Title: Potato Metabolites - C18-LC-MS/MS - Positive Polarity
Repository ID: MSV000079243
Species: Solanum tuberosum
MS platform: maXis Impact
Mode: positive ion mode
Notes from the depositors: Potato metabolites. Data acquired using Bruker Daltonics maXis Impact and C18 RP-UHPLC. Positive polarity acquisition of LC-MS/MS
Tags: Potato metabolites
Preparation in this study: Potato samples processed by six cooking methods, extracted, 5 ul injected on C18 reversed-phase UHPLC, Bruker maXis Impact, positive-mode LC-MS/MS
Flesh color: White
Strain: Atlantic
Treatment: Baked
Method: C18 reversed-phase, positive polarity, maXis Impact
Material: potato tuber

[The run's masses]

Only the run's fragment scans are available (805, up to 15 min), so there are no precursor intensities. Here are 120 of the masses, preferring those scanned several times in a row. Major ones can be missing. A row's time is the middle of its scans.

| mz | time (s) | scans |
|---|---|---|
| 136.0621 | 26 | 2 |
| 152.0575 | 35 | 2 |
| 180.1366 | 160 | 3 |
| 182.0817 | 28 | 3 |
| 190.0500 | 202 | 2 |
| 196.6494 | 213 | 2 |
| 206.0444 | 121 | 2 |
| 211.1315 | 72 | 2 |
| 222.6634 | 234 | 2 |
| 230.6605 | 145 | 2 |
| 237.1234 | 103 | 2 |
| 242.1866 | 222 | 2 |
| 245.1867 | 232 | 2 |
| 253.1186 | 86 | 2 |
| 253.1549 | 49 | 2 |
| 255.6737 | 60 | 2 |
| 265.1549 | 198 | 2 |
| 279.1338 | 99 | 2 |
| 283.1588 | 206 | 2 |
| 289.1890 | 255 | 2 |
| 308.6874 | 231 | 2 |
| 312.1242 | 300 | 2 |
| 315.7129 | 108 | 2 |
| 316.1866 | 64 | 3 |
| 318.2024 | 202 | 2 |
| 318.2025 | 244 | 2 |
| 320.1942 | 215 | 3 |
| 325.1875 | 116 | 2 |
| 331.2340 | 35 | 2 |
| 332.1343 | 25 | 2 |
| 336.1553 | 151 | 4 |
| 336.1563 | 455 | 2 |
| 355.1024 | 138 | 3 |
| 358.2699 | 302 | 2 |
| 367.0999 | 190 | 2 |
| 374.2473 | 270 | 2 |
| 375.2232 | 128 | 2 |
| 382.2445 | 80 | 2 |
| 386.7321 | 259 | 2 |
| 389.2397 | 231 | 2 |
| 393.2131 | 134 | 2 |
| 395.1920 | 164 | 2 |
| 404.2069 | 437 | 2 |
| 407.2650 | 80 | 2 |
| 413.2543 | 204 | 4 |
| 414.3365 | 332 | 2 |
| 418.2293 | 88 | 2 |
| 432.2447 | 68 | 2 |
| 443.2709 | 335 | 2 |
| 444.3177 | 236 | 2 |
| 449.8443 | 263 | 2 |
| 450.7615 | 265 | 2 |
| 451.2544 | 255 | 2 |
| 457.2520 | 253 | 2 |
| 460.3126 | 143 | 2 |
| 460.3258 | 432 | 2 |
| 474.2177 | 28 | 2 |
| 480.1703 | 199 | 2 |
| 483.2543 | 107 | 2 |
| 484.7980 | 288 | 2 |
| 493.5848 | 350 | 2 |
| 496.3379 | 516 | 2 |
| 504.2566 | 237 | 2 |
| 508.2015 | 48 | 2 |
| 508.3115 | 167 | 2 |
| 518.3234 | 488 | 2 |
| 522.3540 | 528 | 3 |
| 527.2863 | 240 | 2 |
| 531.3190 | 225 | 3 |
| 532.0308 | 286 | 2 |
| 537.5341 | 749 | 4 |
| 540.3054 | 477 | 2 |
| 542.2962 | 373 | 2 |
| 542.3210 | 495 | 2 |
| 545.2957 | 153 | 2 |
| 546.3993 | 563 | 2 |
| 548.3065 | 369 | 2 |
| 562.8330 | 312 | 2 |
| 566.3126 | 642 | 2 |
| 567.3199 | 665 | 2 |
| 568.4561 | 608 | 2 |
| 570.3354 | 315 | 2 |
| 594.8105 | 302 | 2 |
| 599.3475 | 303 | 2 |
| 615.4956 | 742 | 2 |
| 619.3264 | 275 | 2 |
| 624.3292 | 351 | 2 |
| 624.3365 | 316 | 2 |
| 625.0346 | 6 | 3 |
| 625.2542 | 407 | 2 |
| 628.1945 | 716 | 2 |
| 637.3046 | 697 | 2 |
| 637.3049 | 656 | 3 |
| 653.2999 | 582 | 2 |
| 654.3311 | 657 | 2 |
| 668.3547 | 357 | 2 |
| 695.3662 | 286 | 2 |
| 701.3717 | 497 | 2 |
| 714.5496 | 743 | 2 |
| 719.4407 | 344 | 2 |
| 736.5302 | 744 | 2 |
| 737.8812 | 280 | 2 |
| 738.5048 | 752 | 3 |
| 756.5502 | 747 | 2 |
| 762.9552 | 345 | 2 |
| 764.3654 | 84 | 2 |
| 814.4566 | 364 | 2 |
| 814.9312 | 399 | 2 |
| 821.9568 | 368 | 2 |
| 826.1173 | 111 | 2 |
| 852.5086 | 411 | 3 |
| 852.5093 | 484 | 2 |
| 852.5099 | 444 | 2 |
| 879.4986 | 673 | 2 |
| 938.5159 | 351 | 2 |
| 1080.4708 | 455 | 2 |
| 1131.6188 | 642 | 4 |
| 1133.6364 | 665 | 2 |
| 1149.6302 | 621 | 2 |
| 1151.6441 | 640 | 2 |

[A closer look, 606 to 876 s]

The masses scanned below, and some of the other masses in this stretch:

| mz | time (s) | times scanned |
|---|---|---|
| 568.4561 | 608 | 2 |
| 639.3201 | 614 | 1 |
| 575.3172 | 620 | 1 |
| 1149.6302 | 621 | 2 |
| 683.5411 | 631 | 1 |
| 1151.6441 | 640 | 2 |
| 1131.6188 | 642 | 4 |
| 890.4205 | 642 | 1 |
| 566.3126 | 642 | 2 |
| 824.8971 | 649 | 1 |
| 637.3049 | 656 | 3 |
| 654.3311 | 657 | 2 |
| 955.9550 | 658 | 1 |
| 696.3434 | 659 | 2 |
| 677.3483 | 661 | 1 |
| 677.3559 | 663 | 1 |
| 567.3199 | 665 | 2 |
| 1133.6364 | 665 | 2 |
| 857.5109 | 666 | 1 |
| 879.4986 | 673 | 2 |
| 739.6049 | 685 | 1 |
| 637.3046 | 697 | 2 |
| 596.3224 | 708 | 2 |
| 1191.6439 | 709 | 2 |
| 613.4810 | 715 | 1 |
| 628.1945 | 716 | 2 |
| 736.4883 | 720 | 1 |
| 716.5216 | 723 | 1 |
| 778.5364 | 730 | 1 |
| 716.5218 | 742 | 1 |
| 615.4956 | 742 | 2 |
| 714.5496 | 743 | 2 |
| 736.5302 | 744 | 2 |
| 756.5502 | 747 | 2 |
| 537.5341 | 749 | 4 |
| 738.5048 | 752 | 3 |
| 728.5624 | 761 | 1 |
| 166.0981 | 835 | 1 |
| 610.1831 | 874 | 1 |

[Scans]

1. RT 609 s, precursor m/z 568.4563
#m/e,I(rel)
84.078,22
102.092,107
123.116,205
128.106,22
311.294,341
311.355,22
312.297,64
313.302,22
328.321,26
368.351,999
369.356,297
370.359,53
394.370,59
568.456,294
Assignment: C33H62NO6+; most likely C33H61NO6 as [M+H]+. No structure assigned. Estimated probability 0.84.
Candidates for C33H61NO6 [M+H]+, with the chance of each: CCCCCCCCCCCCCCCCCC(=O)OCCN1C(C)(C)CC(OC(=O)CCC(=O)O)CC1(C)C (in silico) 0.21; something else 0.79
Fragment ions: m/z 102.092 C5H12NO+; m/z 123.116 C9H15+; m/z 311.294 C20H39O2+; m/z 368.351 C23H46NO2+; m/z 394.370 C25H48NO2+; m/z 568.456 C33H62NO6+ (precursor)

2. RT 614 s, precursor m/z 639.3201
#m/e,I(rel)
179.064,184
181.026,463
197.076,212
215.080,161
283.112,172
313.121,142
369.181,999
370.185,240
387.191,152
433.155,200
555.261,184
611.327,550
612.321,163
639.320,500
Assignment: Neutral losses: CO to 611.327.

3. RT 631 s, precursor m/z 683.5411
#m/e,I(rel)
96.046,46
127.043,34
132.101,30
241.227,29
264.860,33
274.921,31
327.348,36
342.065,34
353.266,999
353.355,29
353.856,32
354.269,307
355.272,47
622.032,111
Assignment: Ion formula C38H76NaO8+; adduct and structure open. This scan alone may not settle the call. Estimated probability 0.91.

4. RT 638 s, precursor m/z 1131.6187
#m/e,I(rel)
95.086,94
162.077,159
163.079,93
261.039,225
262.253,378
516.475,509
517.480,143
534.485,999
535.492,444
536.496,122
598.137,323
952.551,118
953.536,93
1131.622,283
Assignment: Fragments with one fitting formula: 95.086 C7H11+.

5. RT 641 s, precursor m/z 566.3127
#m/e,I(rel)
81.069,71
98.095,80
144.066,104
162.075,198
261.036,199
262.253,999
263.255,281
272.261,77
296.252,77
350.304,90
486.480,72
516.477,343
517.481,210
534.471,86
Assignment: Fragments with one fitting formula: 144.066 C6H10NO3+, 98.095 C6H12N+.

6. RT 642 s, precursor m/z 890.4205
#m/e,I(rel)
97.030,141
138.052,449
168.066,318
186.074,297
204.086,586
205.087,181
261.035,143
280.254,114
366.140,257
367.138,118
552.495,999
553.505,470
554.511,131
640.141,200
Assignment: Fragments with one fitting formula: 97.030 C5H5O2+.

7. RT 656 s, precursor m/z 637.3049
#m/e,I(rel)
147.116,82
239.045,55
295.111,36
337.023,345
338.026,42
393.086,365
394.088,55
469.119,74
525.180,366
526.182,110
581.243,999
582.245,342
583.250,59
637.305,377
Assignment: Tentative composition C33H51O8P2+. Estimated probability 0.58.
Fragment ions: m/z 147.116 C11H15+; m/z 393.086 C15H23O8P2+; m/z 469.119 C21H27O8P2+; m/z 525.180 C25H35O8P2+; m/z 581.243 C29H43O8P2+ (loss of C4H8); m/z 637.305 C33H51O8P2+ (precursor)

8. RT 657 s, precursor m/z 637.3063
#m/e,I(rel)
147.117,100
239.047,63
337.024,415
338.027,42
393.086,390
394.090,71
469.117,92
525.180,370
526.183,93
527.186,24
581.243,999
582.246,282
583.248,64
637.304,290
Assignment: Tentative composition C33H51O8P2+. Estimated probability 0.58.
Fragment ions: m/z 147.117 C11H15+; m/z 239.047 C11H12O4P+; m/z 393.086 C15H23O8P2+; m/z 469.117 C21H27O8P2+; m/z 525.180 C25H35O8P2+; m/z 581.243 C29H43O8P2+ (loss of C4H8); m/z 637.304 C33H51O8P2+ (precursor)

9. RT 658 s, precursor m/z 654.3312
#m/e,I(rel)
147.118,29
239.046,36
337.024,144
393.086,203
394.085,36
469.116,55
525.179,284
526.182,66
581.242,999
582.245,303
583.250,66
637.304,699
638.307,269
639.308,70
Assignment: Tentative composition C33H54NO8P2+. The call may need more than this one scan. Estimated probability 0.59.
Candidates for C33H50O8P2 [M+NH4]+, with the chance of each: CC(C)(C)c1ccc(OP2(=O)OCC3(CO2)COP(=O)(Oc2ccc(C(C)(C)C)cc2C(C)(C)C)OC3)c(C(C)(C)C)c1 0.30; something else 0.70
Fragment ions: m/z 393.086 C15H23O8P2+; m/z 469.116 C21H27O8P2+; m/z 525.179 C25H35O8P2+; m/z 581.242 C29H43O8P2+ (loss of C4H11N); m/z 637.304 C33H51O8P2+ (loss of NH3)

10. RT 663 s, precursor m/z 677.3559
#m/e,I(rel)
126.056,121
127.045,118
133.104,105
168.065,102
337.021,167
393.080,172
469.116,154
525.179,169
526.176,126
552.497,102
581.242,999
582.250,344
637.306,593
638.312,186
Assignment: Fragments with one fitting formula: 126.056 C6H8NO2+.

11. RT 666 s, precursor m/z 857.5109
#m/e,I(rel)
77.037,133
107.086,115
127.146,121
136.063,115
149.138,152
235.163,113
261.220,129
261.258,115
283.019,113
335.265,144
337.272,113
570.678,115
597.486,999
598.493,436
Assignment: A weak lead: PI 36:5, C45H77O13P, [M+H]+. Another ion of the same compound would help confirm this. Estimated probability 0.61.
Fragment ions: m/z 107.086 C8H11+; m/z 261.220 C18H29O+; m/z 261.258 C19H33+; m/z 337.272 C21H37O3+

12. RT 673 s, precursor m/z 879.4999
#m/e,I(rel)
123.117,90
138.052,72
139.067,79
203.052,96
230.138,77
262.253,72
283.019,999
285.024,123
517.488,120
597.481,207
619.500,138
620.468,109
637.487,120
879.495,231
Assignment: C45H77NaO13P+; most likely C45H77O13P as [M+Na]+. No structure assigned. Estimated probability 0.74. Likely class: Glycerophospholipids.
Fragment ions: m/z 123.117 C9H15+; m/z 203.052 C6H12NaO6+; m/z 879.495 C45H77NaO13P+ (precursor)

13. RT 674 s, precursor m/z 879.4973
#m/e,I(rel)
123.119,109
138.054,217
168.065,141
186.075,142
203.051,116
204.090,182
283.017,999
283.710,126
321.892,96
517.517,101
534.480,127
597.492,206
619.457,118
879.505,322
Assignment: A weak lead: PI 36:5, C45H77O13P, [M+Na]+. Estimated probability 0.58.
Fragment ions: m/z 597.492 C39H65O4+; m/z 879.505 C45H77NaO13P+ (precursor)

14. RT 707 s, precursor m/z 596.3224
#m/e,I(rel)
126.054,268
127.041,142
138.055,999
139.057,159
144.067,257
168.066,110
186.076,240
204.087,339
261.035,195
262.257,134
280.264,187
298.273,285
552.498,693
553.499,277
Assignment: No annotation.

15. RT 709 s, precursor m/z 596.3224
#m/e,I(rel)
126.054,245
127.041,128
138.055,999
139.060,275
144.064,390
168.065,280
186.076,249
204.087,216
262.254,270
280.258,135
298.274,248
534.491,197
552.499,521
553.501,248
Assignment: No confident match or formula.

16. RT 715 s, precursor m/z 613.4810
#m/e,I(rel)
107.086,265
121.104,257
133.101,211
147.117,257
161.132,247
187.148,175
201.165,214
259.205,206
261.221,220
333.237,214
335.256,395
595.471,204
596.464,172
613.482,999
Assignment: Tentative composition C39H65O5+.
Fragment ions: m/z 107.086 C8H11+; m/z 133.101 C10H13+; m/z 147.117 C11H15+; m/z 161.132 C12H17+; m/z 187.148 C14H19+; m/z 201.165 C15H21+; m/z 259.205 C18H27O+; m/z 261.221 C18H29O+; m/z 335.256 C21H35O3+; m/z 595.471 C39H63O4+ (loss of H2O); m/z 613.482 C39H65O5+ (precursor)

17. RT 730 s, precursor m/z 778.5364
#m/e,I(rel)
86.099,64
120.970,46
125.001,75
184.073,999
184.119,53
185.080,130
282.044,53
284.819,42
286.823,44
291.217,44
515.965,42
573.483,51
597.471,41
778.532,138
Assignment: C44H77NO8P+; most likely C44H76NO8P as [M+H]+. No structure assigned. Estimated probability 0.83. Likely class: Glycerophospholipids.
Fragment ions: m/z 120.970 C2H2O4P+; m/z 125.001 C2H6O4P+; m/z 184.073 C5H15NO4P+; m/z 185.080 C9H13O4+; m/z 291.217 C15H31O5+; m/z 778.532 C44H77NO8P+ (precursor)

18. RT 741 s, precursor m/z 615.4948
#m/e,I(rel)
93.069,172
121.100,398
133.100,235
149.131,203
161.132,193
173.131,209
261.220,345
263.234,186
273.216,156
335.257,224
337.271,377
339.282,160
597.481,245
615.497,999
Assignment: Ion formula C39H67O5+; adduct and structure open. This scan alone may not settle the call. Estimated probability 0.93.
Fragment ions: m/z 93.069 C7H9+; m/z 121.100 C9H13+; m/z 133.100 C10H13+; m/z 161.132 C12H17+; m/z 173.131 C13H17+; m/z 261.220 C18H29O+; m/z 335.257 C21H35O3+; m/z 337.271 C21H37O3+; m/z 615.497 C39H67O5+ (precursor)

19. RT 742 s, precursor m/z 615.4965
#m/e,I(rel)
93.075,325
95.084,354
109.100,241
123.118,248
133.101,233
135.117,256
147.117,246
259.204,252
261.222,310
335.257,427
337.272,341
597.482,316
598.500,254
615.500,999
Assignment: C39H67O5+; most likely C39H66O5 as [M+H]+. No structure assigned.

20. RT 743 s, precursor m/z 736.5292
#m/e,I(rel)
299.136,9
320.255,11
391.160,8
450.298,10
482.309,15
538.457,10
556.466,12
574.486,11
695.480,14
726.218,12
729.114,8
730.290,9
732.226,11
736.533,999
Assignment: Tentative composition C40H75NNaO9+. Another ion of the same compound would help confirm this.

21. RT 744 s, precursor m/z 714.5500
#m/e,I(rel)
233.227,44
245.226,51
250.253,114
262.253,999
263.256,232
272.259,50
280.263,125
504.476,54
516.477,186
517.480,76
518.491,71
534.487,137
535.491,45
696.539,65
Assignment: A weak lead: HexCer 34:2;O3, C40H75NO9, [M+H]+. Estimated probability 0.53.
Fragment ions: m/z 233.227 C17H29+; m/z 245.226 C18H29+; m/z 250.253 C17H32N+; m/z 262.253 C18H32N+; m/z 272.259 C16H34NO2+; m/z 280.263 C18H34NO+; m/z 504.476 C33H62NO2+; m/z 516.477 C34H62NO2+; m/z 518.491 C34H64NO2+; m/z 534.487 C34H64NO3+; m/z 696.539 C40H74NO8+ (loss of H2O)

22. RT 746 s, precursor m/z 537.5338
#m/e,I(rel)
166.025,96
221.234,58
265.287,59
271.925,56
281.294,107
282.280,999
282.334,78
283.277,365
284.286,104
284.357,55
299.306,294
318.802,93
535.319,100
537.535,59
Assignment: [M+H]+ of C34H68N2O2; a weak lead is N-[2-(hexadecanoylamino)ethyl]hexadecanamide, CCCCCCCCCCCCCCCC(=O)NCCNC(=O)CCCCCCCCCCCCCCC or something close to it. This scan alone may not settle the call. Estimated probability 0.70.
Fragment ions: m/z 265.287 C19H37+; m/z 281.294 C18H37N2+; m/z 282.280 C18H36NO+; m/z 299.306 C18H39N2O+; m/z 537.535 C34H69N2O2+ (precursor)

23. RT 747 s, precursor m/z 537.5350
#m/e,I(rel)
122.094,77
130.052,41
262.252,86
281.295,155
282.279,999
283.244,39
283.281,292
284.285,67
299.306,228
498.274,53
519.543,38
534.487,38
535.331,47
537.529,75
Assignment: [M+H]+ of C34H68N2O2; a weak lead is N-[2-(hexadecanoylamino)ethyl]hexadecanamide, CCCCCCCCCCCCCCCC(=O)NCCNC(=O)CCCCCCCCCCCCCCC or something close to it. Estimated probability 0.68. Likely class: Fatty Acyls.
Fragment ions: m/z 262.252 C18H32N+; m/z 281.295 C18H37N2+; m/z 282.279 C18H36NO+; m/z 299.306 C18H39N2O+

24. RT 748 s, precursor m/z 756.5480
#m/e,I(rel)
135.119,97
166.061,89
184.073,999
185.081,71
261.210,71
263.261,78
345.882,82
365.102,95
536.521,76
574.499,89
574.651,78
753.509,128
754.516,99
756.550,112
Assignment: Likely the lipid PC 34:3 (C42H78NO8P, [M+H]+). This scan alone may not settle the call. Estimated probability 0.70.
Fragment ions: m/z 184.073 C5H15NO4P+; m/z 185.081 C9H13O4+; m/z 536.521 C38H66N+; m/z 756.550 C42H79NO8P+ (precursor)

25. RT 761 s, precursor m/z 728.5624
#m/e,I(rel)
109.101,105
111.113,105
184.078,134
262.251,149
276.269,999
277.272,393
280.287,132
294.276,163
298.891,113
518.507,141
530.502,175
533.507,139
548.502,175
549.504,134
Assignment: A weak lead: HexCer 35:2;O3, C41H77NO9, [M+H]+. Estimated probability 0.58.
Fragment ions: m/z 109.101 C8H13+; m/z 262.251 C18H32N+; m/z 276.269 C19H34N+; m/z 533.507 C39H65+; m/z 548.502 C35H66NO3+; m/z 549.504 C39H65O+

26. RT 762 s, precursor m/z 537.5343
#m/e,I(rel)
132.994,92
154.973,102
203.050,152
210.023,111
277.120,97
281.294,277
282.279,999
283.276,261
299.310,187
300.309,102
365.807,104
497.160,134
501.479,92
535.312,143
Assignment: Tentative composition C34H69N2O2+. Estimated probability 0.54.
Candidates for C34H68N2O2 [M+H]+, with the chance of each: N-[2-(hexadecanoylamino)ethyl]hexadecanamide, CCCCCCCCCCCCCCCC(=O)NCCNC(=O)CCCCCCCCCCCCCCC 0.29; something else 0.71
Fragment ions: m/z 281.294 C18H37N2+; m/z 282.279 C18H36NO+; m/z 283.276 C17H35N2O+

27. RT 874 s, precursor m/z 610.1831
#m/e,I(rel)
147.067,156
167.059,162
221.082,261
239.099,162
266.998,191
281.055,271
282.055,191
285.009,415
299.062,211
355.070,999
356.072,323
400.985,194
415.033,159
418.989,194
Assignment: Likely siloxane background ion. This scan alone may not settle the call. Estimated probability 0.93.

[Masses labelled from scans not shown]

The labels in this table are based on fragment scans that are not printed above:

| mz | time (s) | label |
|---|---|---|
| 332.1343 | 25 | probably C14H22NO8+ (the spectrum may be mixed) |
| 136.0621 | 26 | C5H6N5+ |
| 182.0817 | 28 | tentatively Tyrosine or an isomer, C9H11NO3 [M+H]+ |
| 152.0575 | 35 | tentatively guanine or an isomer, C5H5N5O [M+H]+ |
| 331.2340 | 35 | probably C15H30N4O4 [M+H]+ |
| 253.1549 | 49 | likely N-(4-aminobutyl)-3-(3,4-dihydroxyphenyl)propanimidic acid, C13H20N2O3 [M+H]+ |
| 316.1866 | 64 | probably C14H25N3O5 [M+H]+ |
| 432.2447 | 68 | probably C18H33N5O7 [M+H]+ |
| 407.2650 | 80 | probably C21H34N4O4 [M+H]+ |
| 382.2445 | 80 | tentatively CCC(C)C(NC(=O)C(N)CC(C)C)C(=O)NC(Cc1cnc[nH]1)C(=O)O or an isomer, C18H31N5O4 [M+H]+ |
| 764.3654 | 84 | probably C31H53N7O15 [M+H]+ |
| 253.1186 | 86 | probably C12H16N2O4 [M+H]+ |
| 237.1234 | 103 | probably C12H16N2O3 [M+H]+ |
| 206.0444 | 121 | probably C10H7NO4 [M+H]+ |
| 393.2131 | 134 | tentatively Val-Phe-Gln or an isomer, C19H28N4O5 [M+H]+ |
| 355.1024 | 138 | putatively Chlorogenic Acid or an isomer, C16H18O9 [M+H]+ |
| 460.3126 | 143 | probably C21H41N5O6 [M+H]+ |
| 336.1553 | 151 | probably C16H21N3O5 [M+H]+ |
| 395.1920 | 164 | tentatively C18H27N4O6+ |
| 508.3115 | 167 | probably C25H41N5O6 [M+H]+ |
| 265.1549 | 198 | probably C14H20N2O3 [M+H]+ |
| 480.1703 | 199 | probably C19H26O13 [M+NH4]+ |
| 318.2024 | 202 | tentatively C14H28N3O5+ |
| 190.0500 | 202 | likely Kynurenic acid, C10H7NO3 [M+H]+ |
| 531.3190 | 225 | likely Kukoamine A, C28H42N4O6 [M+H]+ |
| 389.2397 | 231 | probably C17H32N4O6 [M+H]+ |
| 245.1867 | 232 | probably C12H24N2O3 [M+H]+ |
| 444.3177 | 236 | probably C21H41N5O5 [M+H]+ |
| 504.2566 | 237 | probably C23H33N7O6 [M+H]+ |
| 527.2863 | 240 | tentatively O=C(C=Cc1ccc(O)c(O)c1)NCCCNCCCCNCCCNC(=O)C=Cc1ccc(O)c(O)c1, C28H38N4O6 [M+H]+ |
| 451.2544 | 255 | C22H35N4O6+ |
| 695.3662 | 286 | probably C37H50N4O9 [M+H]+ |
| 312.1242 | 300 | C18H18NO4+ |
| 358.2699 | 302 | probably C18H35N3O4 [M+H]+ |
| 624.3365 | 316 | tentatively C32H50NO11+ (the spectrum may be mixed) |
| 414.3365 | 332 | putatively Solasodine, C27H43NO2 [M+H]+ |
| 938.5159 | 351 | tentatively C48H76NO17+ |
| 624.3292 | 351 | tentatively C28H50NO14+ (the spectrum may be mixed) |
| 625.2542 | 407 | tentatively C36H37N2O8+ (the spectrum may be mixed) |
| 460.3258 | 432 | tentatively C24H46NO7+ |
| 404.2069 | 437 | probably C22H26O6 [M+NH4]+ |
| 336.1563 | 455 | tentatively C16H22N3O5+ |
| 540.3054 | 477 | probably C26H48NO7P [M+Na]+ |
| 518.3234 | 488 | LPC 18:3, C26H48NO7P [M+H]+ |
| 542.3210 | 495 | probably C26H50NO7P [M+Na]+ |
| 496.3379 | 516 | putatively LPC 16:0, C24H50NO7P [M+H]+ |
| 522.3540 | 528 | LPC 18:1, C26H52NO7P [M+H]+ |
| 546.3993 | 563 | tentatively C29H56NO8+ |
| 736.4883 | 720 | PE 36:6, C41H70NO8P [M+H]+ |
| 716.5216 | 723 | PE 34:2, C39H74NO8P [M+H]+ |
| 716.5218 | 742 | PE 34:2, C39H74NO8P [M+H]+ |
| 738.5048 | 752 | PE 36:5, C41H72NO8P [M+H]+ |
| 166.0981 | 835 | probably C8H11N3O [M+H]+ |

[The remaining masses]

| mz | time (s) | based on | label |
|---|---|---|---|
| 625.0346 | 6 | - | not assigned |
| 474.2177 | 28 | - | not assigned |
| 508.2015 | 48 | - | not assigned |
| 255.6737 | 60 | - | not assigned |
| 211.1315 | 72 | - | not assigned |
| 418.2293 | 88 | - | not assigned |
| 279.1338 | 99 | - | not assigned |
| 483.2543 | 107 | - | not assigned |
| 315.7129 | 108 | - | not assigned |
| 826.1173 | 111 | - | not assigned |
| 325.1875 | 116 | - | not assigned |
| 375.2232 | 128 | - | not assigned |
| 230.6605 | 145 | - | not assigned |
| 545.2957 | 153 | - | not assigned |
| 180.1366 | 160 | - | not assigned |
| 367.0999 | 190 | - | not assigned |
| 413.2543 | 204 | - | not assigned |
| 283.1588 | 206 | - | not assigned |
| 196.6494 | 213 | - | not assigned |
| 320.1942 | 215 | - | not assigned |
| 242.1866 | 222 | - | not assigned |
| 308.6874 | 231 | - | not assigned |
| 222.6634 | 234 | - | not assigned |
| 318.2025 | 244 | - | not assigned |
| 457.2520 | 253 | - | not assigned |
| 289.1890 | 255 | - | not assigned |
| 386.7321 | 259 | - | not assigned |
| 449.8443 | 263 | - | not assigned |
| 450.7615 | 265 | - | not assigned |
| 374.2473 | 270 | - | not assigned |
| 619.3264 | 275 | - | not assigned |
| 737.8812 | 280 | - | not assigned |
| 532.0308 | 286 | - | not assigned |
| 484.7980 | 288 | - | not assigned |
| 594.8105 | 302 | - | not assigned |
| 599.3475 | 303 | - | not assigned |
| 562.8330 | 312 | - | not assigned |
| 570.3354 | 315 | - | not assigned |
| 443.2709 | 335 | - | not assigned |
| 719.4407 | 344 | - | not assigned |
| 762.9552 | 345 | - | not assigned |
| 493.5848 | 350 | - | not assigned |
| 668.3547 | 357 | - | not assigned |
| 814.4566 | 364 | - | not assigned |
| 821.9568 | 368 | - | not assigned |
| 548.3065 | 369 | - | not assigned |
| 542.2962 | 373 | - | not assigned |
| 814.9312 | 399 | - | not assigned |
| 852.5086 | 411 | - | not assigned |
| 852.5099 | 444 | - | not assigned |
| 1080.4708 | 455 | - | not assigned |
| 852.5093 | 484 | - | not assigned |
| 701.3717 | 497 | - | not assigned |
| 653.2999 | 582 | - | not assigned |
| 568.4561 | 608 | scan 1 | probably C33H61NO6 [M+H]+ |
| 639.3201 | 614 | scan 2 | not assigned |
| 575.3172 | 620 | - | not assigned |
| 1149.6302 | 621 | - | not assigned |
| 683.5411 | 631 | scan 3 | probably C38H76NaO8+ |
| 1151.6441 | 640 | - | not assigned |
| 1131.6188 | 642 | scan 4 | not assigned |
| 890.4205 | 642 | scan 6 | not assigned |
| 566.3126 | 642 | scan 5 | not assigned |
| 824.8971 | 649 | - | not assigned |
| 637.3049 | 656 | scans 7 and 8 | tentatively C33H51O8P2+ |
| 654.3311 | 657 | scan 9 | tentatively C33H54NO8P2+ |
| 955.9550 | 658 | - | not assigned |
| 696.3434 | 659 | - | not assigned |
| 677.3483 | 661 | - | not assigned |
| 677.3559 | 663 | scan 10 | not assigned |
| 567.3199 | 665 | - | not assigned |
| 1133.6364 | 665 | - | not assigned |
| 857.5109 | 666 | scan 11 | tentatively PI 36:5, C45H77O13P [M+H]+ |
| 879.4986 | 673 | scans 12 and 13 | tentatively PI 36:5, C45H77O13P [M+Na]+ |
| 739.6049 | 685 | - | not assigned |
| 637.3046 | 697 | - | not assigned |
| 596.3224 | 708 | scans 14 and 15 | not assigned |
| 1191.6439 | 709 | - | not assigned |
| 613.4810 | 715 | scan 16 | tentatively C39H65O5+ |
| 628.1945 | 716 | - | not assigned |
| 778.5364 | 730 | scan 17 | probably C44H76NO8P [M+H]+ |
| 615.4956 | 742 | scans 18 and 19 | probably C39H66O5 [M+H]+ |
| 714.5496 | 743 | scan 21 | tentatively HexCer 34:2;O3, C40H75NO9 [M+H]+ |
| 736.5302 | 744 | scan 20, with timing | probably [M+Na]+ of the molecule that gives 714.5496 (tentatively HexCer 34:2;O3) |
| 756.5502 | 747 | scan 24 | likely PC 34:3, C42H78NO8P [M+H]+ |
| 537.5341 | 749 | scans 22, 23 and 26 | tentatively N-[2-(hexadecanoylamino)ethyl]hexadecanamide or an isomer, C34H68N2O2 [M+H]+, usually a lab contaminant |
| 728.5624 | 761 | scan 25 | tentatively HexCer 35:2;O3, C41H77NO9 [M+H]+ |
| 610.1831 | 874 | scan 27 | probably a siloxane background ion |

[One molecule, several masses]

- At 743 s, 2 masses probably come from one molecule, tentatively HexCer 34:2;O3 (C40H75NO9): 714.5496 [M+H]+ and 736.5302 [M+Na]+.